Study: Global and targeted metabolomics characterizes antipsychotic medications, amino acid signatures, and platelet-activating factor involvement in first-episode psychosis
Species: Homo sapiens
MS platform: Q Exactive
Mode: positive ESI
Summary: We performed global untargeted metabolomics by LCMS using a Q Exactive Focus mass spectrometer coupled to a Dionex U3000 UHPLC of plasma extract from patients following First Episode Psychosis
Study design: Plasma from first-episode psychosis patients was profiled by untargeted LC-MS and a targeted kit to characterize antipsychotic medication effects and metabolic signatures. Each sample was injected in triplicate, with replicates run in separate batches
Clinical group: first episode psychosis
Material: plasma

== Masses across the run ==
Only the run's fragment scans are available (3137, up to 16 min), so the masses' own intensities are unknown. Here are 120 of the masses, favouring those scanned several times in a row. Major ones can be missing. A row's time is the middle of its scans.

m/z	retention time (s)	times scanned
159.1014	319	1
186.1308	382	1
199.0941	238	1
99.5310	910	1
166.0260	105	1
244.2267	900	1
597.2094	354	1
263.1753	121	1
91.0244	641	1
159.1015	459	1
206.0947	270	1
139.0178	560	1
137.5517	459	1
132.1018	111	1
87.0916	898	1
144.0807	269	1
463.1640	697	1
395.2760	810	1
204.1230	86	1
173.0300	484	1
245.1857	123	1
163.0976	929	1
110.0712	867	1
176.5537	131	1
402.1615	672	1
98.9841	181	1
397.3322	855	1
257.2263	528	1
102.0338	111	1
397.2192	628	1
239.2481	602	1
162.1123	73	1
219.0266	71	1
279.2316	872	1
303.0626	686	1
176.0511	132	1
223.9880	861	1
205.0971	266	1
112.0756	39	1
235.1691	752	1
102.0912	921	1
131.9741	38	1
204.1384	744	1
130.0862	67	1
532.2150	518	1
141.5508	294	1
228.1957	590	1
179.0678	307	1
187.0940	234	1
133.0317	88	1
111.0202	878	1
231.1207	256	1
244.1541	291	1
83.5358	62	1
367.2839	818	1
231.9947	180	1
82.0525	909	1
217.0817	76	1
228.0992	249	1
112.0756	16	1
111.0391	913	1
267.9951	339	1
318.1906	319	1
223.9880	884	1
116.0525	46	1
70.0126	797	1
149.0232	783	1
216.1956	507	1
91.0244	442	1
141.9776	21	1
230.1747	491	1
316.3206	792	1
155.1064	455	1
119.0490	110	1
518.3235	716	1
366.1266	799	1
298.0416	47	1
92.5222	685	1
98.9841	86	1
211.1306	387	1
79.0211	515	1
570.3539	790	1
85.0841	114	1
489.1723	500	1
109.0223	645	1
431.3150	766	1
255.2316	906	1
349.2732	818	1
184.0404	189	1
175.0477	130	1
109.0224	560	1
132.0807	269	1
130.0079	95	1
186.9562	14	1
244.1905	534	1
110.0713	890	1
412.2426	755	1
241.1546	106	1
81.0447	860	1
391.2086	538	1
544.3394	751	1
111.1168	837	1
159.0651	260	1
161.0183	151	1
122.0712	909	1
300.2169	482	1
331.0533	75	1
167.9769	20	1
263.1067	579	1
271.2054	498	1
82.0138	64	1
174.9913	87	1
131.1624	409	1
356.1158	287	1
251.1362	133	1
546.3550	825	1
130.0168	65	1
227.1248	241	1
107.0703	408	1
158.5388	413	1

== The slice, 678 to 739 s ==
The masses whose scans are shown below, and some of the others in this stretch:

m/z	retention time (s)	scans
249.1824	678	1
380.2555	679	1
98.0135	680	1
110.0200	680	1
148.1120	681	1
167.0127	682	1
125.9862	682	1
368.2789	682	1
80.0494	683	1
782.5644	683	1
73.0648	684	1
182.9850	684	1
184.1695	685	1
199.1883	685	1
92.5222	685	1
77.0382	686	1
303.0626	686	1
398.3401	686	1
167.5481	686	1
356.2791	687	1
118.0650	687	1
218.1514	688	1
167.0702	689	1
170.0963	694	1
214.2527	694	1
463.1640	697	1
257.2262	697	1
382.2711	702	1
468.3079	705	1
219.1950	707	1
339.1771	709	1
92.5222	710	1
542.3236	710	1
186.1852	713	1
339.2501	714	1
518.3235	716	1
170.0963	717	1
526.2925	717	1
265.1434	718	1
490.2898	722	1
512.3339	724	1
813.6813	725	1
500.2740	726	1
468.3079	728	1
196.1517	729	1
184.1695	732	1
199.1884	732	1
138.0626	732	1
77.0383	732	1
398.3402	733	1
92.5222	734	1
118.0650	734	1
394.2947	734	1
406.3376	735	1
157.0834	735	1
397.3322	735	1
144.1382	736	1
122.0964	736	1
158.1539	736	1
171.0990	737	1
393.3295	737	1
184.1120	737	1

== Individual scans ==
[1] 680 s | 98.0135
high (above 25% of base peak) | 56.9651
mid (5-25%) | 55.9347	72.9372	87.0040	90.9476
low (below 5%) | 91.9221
Reads as inorganic or metal-containing ion. Confidence 0.80.

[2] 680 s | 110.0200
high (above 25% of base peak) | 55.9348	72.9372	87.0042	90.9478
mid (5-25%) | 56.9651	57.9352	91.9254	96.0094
Reads as inorganic or metal-containing ion. Confidence 0.80.

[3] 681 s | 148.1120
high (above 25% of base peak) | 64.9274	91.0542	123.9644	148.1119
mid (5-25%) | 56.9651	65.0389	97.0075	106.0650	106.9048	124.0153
Small ions: 106.0650 C7H8N+, 91.0542 C7H7+, 65.0389 C5H5+.

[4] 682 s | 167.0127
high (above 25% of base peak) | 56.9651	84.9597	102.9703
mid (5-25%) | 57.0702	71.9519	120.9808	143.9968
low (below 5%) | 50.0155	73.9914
Reads as inorganic or metal-containing ion. Confidence 0.80.

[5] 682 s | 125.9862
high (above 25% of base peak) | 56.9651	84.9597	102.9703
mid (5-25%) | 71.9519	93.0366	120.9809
Reads as inorganic or metal-containing ion. Confidence 0.80.

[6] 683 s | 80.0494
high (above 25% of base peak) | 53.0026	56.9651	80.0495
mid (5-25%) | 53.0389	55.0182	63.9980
Precursor loses HCN to 53.0389. Small ions: 53.0389 C4H5+.

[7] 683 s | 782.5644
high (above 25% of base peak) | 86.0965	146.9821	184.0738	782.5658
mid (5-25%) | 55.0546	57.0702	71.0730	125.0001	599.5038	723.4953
Tentative composition C42H82NNaO8P+. Confidence 0.64.
Peak formulas, by exact mass: 782.5658 C42H82NNaO8P+ (precursor); 723.4953 C39H73NaO8P+ (C3H9N lost); 146.9821 C2H5NaO4P+; 86.0965 C5H12N+; 57.0702 C4H9+; 55.0546 C4H7+

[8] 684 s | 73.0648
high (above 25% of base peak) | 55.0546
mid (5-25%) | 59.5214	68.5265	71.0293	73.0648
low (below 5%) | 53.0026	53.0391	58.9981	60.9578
Likely formula C4H8O ([M+H]+, ion C4H9O+). Confidence 0.94.
Peak formulas, by exact mass: 73.0648 C4H9O+ (precursor); 55.0546 C4H7+ (H2O lost)
Structure candidates for C4H8O [M+H]+, most likely first: Tetrahydrofuran, C1CCOC1: 34%; Butanone, CCC(C)=O: 8%; 2-methylpropanal, CC(C)C=O: 6%; Cyclobutanol, OC1CCC1: 3%; other: 49%

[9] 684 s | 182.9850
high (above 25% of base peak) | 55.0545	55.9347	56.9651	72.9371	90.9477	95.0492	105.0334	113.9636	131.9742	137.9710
Reads as inorganic or metal-containing ion. Confidence 0.80.

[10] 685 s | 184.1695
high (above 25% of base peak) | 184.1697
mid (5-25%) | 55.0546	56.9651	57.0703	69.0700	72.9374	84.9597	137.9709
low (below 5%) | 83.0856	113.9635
Likely formula C11H21NO ([M+H]+, ion C11H22NO+).

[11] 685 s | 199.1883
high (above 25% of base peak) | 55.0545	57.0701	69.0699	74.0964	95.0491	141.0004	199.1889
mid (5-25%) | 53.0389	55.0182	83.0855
Likely formula C12H23NO ([M+H]+, ion C12H24NO+). The selected precursor is its M+1 isotope peak. Confidence 0.92.

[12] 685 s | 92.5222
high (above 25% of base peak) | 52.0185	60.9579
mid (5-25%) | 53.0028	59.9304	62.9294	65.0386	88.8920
Unknown.

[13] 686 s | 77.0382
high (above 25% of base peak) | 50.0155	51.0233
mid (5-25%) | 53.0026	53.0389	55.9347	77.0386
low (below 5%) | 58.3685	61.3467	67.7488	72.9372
Tentative composition C6H5+. Confidence 0.67.
Peak formulas, by exact mass: 77.0386 C6H5+ (precursor); 51.0233 C4H3+ (C2H2 lost); 50.0155 C4H2+•
Structure candidates for C6H6O [M+H-H2O]+, most likely first: Phenol, Oc1ccccc1: 40%; other: 60%

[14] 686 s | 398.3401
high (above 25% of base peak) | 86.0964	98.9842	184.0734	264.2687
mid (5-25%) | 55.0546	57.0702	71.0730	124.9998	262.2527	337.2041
Small ions: 86.0964 C5H12N+, 57.0702 C4H9+, 55.0546 C4H7+.

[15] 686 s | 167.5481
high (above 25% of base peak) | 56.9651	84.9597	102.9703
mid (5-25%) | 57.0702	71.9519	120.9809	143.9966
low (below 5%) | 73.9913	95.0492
Reads as inorganic or metal-containing ion. Confidence 0.80.

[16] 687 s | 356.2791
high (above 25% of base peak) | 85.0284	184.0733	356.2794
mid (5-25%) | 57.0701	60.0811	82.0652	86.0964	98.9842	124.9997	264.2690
acylcarnitine; CAR 13:1; C20H37NO4; [M+H]+. The chain is known only by its carbons and double bonds.
Peak formulas, by exact mass: 356.2794 C20H38NO4+ (precursor); 264.2690 C18H34N+ (C2H4O4 lost); 86.0964 C5H12N+; 85.0284 C4H5O2+; 82.0652 C5H8N+; 60.0811 C3H10N+; 57.0701 C4H9+

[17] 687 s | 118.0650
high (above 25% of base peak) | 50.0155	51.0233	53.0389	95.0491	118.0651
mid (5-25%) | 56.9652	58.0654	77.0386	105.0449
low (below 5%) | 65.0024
The ion is C8H8N+. Confidence 0.99.
Peak formulas, by exact mass: 118.0651 C8H8N+ (precursor); 77.0386 C6H5+ (C2H3N lost); 53.0389 C4H5+ (C4H3N lost); 51.0233 C4H3+ (C4H5N lost); 50.0155 C4H2+•

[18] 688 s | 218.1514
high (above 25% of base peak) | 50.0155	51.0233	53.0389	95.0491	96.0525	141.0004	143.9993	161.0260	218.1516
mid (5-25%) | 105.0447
Small ions: 53.0389 C4H5+, 51.0233 C4H3+.

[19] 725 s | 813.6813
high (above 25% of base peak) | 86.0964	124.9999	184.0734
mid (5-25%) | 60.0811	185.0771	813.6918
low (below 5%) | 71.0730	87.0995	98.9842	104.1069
Fragments are those of a sphingomyelin. Mass fits SM 42:2;O2, C47H93N2O6P, as [M+H]+. Sum composition; the individual chains are not resolved.
Peak formulas, by exact mass: 813.6918 C47H94N2O6P+ (precursor); 184.0734 C5H15NO4P+; 124.9999 C2H6O4P+; 98.9842 H4O4P+; 86.0964 C5H12N+; 60.0811 C3H10N+

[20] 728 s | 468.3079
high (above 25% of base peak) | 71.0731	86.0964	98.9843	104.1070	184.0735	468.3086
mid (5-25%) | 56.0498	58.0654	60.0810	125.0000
Fragments are those of a lysophosphatidylcholine. Mass fits LPC 14:0, C22H46NO7P, as [M+H]+. Branching and the place of the chain on the backbone are not determined.
Peak formulas, by exact mass: 468.3086 C22H47NO7P+ (precursor); 184.0735 C5H15NO4P+; 125.0000 C2H6O4P+; 104.1070 C5H14NO+; 98.9843 H4O4P+; 86.0964 C5H12N+; 60.0810 C3H10N+; 58.0654 C3H8N+; 56.0498 C3H6N+

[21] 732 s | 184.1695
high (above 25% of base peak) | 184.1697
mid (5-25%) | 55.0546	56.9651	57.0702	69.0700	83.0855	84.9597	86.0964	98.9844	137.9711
Likely formula C11H21NO ([M+H]+, ion C11H22NO+). Confidence 0.75.
Peak formulas, by exact mass: 184.1697 C11H22NO+ (precursor); 86.0964 C5H12N+ (C6H10O lost); 83.0855 C6H11+; 69.0700 C5H9+; 57.0702 C4H9+; 55.0546 C4H7+

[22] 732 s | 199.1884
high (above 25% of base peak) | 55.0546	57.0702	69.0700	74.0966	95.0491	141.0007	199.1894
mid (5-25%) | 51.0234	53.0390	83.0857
Likely formula C12H23NO ([M+H]+, ion C12H24NO+). The selected precursor is its M+1 isotope peak. Confidence 0.91.

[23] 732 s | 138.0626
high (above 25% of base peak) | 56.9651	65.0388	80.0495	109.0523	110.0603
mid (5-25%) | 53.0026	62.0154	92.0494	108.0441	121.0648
Not annotated.

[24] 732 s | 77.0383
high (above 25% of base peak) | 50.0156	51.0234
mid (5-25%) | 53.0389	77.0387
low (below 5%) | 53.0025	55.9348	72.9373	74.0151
Tentative composition C6H5+. Confidence 0.67.
Peak formulas, by exact mass: 77.0387 C6H5+ (precursor); 51.0234 C4H3+ (C2H2 lost); 50.0156 C4H2+•
Structure candidates for C6H6O [M+H-H2O]+, most likely first: Phenol, Oc1ccccc1: 40%; other: 60%

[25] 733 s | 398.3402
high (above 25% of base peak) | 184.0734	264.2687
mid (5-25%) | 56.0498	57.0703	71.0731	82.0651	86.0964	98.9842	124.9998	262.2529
Small ions: 86.0964 C5H12N+, 82.0651 C5H8N+, 57.0703 C4H9+, 56.0498 C3H6N+.

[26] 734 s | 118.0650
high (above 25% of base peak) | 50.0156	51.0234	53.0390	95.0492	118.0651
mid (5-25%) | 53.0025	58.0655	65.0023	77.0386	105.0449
The ion is C8H8N+. Confidence 0.99.
Peak formulas, by exact mass: 118.0651 C8H8N+ (precursor); 77.0386 C6H5+ (C2H3N lost); 53.0390 C4H5+ (C4H3N lost); 51.0234 C4H3+ (C4H5N lost); 50.0156 C4H2+•

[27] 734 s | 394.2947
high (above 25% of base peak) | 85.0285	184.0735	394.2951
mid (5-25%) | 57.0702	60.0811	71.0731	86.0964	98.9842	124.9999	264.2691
Small ions: 86.0964 C5H12N+, 85.0285 C4H5O2+, 60.0811 C3H10N+, 57.0702 C4H9+.

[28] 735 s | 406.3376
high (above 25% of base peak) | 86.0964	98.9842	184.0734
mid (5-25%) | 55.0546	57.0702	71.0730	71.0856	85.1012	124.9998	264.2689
Small ions: 86.0964 C5H12N+, 85.1012 C6H13+, 71.0856 C5H11+, 57.0702 C4H9+, 55.0546 C4H7+.

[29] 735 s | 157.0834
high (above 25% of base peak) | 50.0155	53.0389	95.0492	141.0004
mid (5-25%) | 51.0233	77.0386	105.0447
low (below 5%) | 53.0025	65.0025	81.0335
Unassigned.

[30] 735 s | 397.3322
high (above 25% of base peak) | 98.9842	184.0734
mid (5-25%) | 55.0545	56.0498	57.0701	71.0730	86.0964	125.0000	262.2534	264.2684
Small ions: 86.0964 C5H12N+, 57.0701 C4H9+, 56.0498 C3H6N+, 55.0545 C4H7+.

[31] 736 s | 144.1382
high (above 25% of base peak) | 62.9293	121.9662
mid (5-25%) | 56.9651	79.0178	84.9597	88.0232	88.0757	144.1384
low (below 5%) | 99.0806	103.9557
The ion is C8H18NO+. This scan alone may not settle the call. Much of the strong signal is not assigned to this ion.

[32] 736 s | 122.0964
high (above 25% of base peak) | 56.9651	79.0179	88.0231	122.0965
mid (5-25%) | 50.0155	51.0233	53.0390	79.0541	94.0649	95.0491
Tentative composition C8H12N+. This spectrum alone may not be enough to confirm it. Much of the strong signal is not assigned to this ion.

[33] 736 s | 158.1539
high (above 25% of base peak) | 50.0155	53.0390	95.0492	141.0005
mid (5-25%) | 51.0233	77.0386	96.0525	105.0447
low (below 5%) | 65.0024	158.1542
No annotation.

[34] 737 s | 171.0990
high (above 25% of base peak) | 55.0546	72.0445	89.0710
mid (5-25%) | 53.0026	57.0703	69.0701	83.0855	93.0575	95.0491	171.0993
Tentative composition C12H12N+. The selected precursor is its M+1 isotope peak.

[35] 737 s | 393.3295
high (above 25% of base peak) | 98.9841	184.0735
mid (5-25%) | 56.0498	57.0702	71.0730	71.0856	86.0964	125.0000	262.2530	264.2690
Small ions: 86.0964 C5H12N+, 71.0856 C5H11+, 57.0702 C4H9+, 56.0498 C3H6N+.

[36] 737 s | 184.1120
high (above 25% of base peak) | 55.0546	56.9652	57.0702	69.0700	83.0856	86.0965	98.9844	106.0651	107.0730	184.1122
Likely formula C13H13N ([M+H]+, ion C13H14N+).

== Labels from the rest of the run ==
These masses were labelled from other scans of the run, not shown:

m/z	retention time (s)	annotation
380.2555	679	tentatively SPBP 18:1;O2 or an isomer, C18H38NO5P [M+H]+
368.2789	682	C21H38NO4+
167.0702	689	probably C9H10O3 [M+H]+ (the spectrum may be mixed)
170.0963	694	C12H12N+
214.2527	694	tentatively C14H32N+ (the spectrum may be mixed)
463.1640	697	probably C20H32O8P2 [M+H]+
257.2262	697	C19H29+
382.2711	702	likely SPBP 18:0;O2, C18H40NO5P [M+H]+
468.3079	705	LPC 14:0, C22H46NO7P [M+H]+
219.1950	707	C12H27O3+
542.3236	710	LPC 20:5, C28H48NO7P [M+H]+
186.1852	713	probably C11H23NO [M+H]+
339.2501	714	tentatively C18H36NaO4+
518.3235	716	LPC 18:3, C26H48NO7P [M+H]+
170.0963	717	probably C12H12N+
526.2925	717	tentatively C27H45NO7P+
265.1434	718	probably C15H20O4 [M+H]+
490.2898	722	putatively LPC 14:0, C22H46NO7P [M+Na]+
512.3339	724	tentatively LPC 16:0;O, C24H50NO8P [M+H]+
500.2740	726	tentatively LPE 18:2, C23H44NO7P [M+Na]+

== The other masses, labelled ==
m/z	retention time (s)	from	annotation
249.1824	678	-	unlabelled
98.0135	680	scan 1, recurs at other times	probably an inorganic or metal-containing ion (perhaps background, or a peak's tail)
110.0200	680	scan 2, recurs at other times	probably an inorganic or metal-containing ion (perhaps background, or a peak's tail)
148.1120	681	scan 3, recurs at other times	unlabelled (perhaps background, or a peak's tail)
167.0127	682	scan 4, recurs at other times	probably an inorganic or metal-containing ion (perhaps background, or a peak's tail)
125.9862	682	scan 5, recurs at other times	probably an inorganic or metal-containing ion (perhaps background, or a peak's tail)
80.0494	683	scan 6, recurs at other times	unlabelled (perhaps background, or a peak's tail)
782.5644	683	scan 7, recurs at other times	tentatively C42H82NNaO8P+ (perhaps background, or a peak's tail)
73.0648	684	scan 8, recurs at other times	probably C4H8O [M+H]+ (perhaps background, or a peak's tail)
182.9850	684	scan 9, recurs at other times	probably an inorganic or metal-containing ion (perhaps background, or a peak's tail)
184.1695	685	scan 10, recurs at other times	probably C11H21NO [M+H]+ (perhaps background, or a peak's tail)
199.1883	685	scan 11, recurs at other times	perhaps an isotope peak of C12H24NO+ (perhaps background, or a peak's tail)
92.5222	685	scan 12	unlabelled
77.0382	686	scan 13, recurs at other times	tentatively C6H5+ (perhaps background, or a peak's tail)
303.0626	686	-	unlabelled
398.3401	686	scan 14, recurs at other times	unlabelled (perhaps background, or a peak's tail)
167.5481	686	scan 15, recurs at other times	probably an inorganic or metal-containing ion (perhaps background, or a peak's tail)
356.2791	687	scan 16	CAR 13:1, C20H37NO4 [M+H]+
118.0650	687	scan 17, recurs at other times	C8H8N+ (perhaps background, or a peak's tail)
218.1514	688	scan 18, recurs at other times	unlabelled (perhaps background, or a peak's tail)
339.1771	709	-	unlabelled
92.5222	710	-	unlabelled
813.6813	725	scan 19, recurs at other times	SM 42:2;O2, C47H93N2O6P [M+H]+ (perhaps background, or a peak's tail)
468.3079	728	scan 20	LPC 14:0, C22H46NO7P [M+H]+
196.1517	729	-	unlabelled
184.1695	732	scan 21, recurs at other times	probably C11H21NO [M+H]+ (perhaps background, or a peak's tail)
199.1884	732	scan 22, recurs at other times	perhaps an isotope peak of C12H24NO+ (perhaps background, or a peak's tail)
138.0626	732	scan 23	unlabelled
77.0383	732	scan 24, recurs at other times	tentatively C6H5+ (perhaps background, or a peak's tail)
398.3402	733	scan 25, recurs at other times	unlabelled (perhaps background, or a peak's tail)
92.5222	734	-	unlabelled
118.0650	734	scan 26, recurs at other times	C8H8N+ (perhaps background, or a peak's tail)
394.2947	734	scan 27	unlabelled
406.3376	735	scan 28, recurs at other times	unlabelled (perhaps background, or a peak's tail)
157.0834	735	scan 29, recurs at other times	unlabelled (perhaps background, or a peak's tail)
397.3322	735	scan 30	unlabelled
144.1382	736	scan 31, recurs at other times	probably C8H18NO+ (the spectrum may be mixed) (perhaps background, or a peak's tail)
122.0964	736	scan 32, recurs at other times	tentatively C8H12N+ (the spectrum may be mixed) (perhaps background, or a peak's tail)
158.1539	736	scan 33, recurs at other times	unlabelled (perhaps background, or a peak's tail)
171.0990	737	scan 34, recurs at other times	perhaps an isotope peak of C12H12N+ (perhaps background, or a peak's tail)
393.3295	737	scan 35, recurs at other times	unlabelled (perhaps background, or a peak's tail)
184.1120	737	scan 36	probably C13H13N [M+H]+